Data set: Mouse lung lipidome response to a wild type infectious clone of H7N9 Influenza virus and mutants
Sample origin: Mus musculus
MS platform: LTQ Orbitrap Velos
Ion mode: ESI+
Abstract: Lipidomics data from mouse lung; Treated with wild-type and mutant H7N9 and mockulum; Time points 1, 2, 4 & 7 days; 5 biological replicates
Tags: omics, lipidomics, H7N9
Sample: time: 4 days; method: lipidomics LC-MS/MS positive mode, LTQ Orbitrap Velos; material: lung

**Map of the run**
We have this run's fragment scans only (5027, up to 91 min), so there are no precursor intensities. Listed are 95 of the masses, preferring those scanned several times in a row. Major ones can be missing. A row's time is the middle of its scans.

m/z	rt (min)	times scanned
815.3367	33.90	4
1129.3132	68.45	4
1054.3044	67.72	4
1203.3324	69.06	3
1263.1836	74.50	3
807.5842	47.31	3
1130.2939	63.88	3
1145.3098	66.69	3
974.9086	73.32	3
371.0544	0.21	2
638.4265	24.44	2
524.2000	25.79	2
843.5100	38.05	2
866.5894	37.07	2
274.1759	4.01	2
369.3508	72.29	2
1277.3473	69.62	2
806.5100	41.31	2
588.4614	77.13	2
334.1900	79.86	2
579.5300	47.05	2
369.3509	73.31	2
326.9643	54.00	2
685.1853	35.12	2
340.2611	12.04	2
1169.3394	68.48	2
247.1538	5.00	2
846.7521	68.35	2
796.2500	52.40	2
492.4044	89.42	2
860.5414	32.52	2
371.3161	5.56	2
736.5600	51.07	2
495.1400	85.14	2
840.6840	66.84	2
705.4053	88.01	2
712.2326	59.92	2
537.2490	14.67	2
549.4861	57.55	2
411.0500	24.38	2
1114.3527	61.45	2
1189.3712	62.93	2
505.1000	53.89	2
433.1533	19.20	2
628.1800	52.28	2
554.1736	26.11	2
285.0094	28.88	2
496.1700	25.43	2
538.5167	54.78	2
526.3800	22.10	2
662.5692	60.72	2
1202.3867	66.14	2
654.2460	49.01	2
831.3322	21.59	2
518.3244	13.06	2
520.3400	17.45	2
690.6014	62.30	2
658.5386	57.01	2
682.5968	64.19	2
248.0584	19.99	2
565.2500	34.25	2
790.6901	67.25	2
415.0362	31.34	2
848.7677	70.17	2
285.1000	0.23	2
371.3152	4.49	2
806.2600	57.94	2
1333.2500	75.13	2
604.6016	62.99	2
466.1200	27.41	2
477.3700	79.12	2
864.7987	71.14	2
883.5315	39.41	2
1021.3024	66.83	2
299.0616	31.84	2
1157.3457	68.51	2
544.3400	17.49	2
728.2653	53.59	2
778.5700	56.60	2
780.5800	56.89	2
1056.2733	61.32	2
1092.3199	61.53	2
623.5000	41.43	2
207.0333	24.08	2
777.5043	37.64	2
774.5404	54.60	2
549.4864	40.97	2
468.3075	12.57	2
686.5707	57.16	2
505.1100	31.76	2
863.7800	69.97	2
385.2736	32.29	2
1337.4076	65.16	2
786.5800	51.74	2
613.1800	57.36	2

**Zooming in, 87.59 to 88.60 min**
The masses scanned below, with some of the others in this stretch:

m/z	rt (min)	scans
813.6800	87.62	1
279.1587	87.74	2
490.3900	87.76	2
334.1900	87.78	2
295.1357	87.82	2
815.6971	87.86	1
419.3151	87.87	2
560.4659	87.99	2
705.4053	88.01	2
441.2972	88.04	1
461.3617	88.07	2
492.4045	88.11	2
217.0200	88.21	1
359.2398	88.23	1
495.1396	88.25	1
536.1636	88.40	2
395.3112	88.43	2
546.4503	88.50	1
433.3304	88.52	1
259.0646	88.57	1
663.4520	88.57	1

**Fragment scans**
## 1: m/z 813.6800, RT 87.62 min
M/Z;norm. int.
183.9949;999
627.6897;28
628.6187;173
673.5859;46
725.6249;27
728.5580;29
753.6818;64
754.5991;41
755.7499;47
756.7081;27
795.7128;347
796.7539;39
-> Ion formula probably C47H94N2O6P+. This scan alone may not settle the call.

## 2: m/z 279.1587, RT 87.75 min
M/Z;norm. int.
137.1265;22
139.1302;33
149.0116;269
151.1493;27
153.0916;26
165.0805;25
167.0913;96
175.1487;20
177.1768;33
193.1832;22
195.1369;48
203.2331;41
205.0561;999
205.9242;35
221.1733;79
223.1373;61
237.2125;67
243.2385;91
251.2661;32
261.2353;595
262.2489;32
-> Composition C16H23O4+; not identified further. This scan alone may not settle the call. Some main peaks are unassigned, so the spectrum may be mixed.

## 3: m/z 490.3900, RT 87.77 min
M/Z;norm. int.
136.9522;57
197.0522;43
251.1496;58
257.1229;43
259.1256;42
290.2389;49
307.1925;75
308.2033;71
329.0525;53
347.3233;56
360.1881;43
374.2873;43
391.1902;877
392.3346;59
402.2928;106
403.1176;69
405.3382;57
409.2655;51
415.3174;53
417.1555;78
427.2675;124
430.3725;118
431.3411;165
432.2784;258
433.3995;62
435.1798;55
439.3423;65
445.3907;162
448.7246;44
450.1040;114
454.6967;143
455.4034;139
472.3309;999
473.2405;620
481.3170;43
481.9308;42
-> Ion formula probably C30H52NO4+. This scan alone may not settle the call. Some main peaks are unassigned, so the spectrum may be mixed.

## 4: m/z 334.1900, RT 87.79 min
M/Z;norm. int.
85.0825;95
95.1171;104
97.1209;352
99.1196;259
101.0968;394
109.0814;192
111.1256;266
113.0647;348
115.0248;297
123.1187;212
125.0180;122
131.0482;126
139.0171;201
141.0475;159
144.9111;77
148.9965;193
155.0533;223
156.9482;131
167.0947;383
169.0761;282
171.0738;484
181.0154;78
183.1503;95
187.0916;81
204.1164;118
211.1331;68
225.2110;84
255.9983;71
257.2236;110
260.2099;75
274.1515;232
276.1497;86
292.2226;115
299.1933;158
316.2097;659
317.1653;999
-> Losses from the precursor: NH3 to 317.1653. Low-mass fragments fit 101.0968 C6H13O+.

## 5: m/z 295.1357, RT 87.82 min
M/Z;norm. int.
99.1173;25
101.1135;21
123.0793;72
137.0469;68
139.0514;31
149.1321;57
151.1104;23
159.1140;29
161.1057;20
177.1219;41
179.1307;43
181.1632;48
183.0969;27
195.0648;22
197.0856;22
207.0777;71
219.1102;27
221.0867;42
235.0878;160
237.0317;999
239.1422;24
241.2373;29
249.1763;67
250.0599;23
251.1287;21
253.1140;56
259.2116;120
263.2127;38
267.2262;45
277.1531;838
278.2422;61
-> Reads as siloxane background ion. This scan alone may not settle the call.

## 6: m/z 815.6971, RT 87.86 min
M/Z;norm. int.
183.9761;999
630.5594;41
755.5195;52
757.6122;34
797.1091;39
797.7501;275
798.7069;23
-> Ion formula probably C47H96N2O6P+. This scan alone may not settle the call.

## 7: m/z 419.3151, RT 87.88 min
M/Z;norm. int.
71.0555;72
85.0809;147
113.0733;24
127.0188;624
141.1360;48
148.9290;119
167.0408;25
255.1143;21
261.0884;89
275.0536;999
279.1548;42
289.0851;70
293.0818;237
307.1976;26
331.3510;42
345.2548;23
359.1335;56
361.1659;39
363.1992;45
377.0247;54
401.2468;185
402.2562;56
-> Ion formula probably C26H43O4+. This scan alone may not settle the call. Some main peaks are unassigned, so the spectrum may be mixed.

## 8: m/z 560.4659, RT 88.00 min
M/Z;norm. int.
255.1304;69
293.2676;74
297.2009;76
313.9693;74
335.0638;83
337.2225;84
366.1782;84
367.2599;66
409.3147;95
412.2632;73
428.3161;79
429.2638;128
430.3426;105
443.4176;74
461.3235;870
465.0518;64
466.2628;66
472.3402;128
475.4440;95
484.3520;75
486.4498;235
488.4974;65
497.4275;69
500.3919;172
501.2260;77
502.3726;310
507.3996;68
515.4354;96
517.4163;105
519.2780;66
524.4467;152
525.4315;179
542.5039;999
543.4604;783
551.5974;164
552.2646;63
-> Ion formula probably C35H62NO4+. This scan alone may not settle the call.

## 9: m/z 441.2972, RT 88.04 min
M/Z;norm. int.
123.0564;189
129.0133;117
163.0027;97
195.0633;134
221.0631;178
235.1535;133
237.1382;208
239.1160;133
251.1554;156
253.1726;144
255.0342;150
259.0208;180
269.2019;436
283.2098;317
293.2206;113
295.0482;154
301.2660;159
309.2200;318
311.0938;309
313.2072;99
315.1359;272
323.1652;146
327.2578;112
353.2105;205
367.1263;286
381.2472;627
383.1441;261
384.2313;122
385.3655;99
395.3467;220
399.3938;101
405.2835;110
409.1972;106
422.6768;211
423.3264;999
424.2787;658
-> Ion formula probably C26H42NaO4+. This ion alone may not settle the call.

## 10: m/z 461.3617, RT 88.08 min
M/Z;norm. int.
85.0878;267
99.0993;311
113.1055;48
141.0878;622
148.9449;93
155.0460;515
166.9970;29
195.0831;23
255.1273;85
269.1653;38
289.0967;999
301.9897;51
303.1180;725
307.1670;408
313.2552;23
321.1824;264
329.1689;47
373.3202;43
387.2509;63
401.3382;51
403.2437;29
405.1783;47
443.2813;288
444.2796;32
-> Composition C29H49O4+; not identified further. This scan alone may not settle the call. Some main peaks are unassigned, so the spectrum may be mixed.

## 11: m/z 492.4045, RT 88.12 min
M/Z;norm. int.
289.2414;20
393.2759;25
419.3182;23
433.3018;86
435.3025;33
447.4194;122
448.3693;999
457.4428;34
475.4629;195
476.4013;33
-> Ion formula probably C30H54NO4+. This scan alone may not settle the call. Some main peaks are unassigned, so the spectrum may be mixed.

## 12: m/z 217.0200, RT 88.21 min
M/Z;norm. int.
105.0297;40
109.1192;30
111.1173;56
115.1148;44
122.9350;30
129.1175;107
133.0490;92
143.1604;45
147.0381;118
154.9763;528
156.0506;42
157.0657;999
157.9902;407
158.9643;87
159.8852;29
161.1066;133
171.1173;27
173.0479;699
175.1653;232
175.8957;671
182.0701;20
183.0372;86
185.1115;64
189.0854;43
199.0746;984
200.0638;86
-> No annotation.

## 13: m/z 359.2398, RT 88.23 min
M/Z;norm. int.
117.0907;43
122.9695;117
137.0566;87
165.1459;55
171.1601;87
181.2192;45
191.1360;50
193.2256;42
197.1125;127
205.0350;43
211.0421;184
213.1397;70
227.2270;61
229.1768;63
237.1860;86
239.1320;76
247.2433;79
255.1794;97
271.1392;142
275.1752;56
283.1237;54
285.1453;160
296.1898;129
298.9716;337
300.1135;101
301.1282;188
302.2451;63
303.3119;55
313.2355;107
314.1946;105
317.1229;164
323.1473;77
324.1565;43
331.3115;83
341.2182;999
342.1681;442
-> Losses from the precursor: CH2O2 to 313.2355. Low-mass fragments fit 171.1601 C8H19N4+.

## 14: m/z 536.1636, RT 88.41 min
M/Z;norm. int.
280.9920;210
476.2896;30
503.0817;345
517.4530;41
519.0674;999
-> Reads as siloxane background ion. This scan alone may not settle the call.

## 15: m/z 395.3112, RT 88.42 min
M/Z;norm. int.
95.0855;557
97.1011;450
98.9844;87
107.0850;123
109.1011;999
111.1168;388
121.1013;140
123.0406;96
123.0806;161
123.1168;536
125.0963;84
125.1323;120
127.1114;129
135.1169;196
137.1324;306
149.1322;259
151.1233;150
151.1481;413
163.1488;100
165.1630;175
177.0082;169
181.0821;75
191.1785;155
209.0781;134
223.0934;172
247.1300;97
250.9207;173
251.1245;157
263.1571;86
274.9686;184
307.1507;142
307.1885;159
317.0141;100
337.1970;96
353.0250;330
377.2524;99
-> Low-mass fragments fit 165.1630 C12H21+, 163.1488 C12H19+, 151.1481 C11H19+, 151.1233 C9H15N2+, 149.1322 C11H17+, 137.1324 C10H17+, 135.1169 C10H15+, 125.1323 C9H17+, 125.0963 C8H13O+, 123.1168 C9H15+, 123.0806 C8H11O+, 121.1013 C9H13+, 111.1168 C8H15+, 109.1011 C8H13+, 107.0850 C8H11+, 97.1011 C7H13+, 95.0855 C7H11+.

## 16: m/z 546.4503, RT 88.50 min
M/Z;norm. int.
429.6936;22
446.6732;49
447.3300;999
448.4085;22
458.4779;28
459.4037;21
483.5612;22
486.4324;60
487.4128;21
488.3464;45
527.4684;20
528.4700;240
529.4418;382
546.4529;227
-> Ion formula probably C34H60NO4+. This scan alone may not settle the call.

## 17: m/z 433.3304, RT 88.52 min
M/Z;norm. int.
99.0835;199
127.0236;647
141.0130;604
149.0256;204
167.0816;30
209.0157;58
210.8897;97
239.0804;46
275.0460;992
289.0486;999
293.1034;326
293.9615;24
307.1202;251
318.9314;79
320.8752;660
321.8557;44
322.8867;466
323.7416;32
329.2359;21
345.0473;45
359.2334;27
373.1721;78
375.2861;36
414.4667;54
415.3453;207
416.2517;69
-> Ion formula probably C27H45O4+. This scan alone may not settle the call. Some main peaks are unassigned, so the spectrum may be mixed.

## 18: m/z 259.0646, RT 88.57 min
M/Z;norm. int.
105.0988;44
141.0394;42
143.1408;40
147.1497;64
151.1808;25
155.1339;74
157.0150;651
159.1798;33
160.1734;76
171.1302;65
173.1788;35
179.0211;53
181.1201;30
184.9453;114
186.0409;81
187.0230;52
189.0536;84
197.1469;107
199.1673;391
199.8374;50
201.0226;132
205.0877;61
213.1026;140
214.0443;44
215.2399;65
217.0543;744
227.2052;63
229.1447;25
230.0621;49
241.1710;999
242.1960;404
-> Losses from the precursor: C2H2O to 217.0543.

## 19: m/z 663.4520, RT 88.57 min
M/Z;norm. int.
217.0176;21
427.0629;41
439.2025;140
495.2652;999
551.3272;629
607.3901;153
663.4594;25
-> Likely Tris(2,4-di-tert-butylphenyl)phosphate, CC(C)(C)c1ccc(OP(=O)(Oc2ccc(C(C)(C)C)cc2C(C)(C)C)Oc2ccc(C(C)(C)C)cc2C(C)(C)C)c(C(C)(C)C)c1 (C42H63O4P, [M+H]+). Likely class: Organic phosphoric acids and derivatives.
Peaks: 439.2025: C26H32O4P+ | 495.2652: C30H40O4P+ | 551.3272: C34H48O4P+ | 607.3901: C38H56O4P+ (C4H8 lost) | 663.4594: C42H64O4P+ (precursor)
Candidates for C42H63O4P [M+H]+, with the chance of each: Tris(2,4-di-tert-butylphenyl)phosphate, CC(C)(C)c1ccc(OP(=O)(Oc2ccc(C(C)(C)C)cc2C(C)(C)C)Oc2ccc(C(C)(C)C)cc2C(C)(C)C)c(C(C)(C)C)c1 (80%) | tris(3,5-ditert-butylphenyl) phosphate, CC(C)(C)c1cc(OP(=O)(Oc2cc(C(C)(C)C)cc(C(C)(C)C)c2)Oc2cc(C(C)(C)C)cc(C(C)(C)C)c2)cc(C(C)(C)C)c1 (4%) | something else (16%)

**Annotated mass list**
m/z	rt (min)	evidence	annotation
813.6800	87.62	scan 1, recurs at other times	tentatively C47H94N2O6P+ (perhaps background, or a peak's tail)
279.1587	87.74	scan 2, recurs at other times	probably C16H23O4+ (the spectrum may be mixed) (perhaps background, or a peak's tail)
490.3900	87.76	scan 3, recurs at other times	tentatively C30H52NO4+ (the spectrum may be mixed) (perhaps background, or a peak's tail)
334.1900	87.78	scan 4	unassigned
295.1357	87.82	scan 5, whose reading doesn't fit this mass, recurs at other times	unassigned (perhaps background, or a peak's tail)
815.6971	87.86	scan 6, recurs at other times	tentatively C47H96N2O6P+ (perhaps background, or a peak's tail)
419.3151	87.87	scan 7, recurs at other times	tentatively C26H43O4+ (the spectrum may be mixed) (perhaps background, or a peak's tail)
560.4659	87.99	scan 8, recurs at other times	tentatively C35H62NO4+ (perhaps background, or a peak's tail)
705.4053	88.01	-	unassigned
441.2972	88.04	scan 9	tentatively C26H42NaO4+
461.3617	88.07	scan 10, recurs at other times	probably C29H49O4+ (the spectrum may be mixed) (perhaps background, or a peak's tail)
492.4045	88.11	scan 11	tentatively C30H54NO4+ (the spectrum may be mixed)
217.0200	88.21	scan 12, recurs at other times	unassigned (perhaps background, or a peak's tail)
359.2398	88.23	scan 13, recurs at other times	unassigned (perhaps background, or a peak's tail)
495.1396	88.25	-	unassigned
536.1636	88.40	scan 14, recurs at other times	probably a siloxane background ion (perhaps background, or a peak's tail)
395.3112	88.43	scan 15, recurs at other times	unassigned (perhaps background, or a peak's tail)
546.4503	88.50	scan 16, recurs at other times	tentatively C34H60NO4+ (perhaps background, or a peak's tail)
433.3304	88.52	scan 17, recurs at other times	tentatively C27H45O4+ (the spectrum may be mixed) (perhaps background, or a peak's tail)
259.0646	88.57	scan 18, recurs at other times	unassigned (perhaps background, or a peak's tail)
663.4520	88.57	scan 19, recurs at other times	likely Tris(2,4-di-tert-butylphenyl)phosphate, C42H63O4P [M+H]+, usually a lab contaminant (perhaps background, or a peak's tail)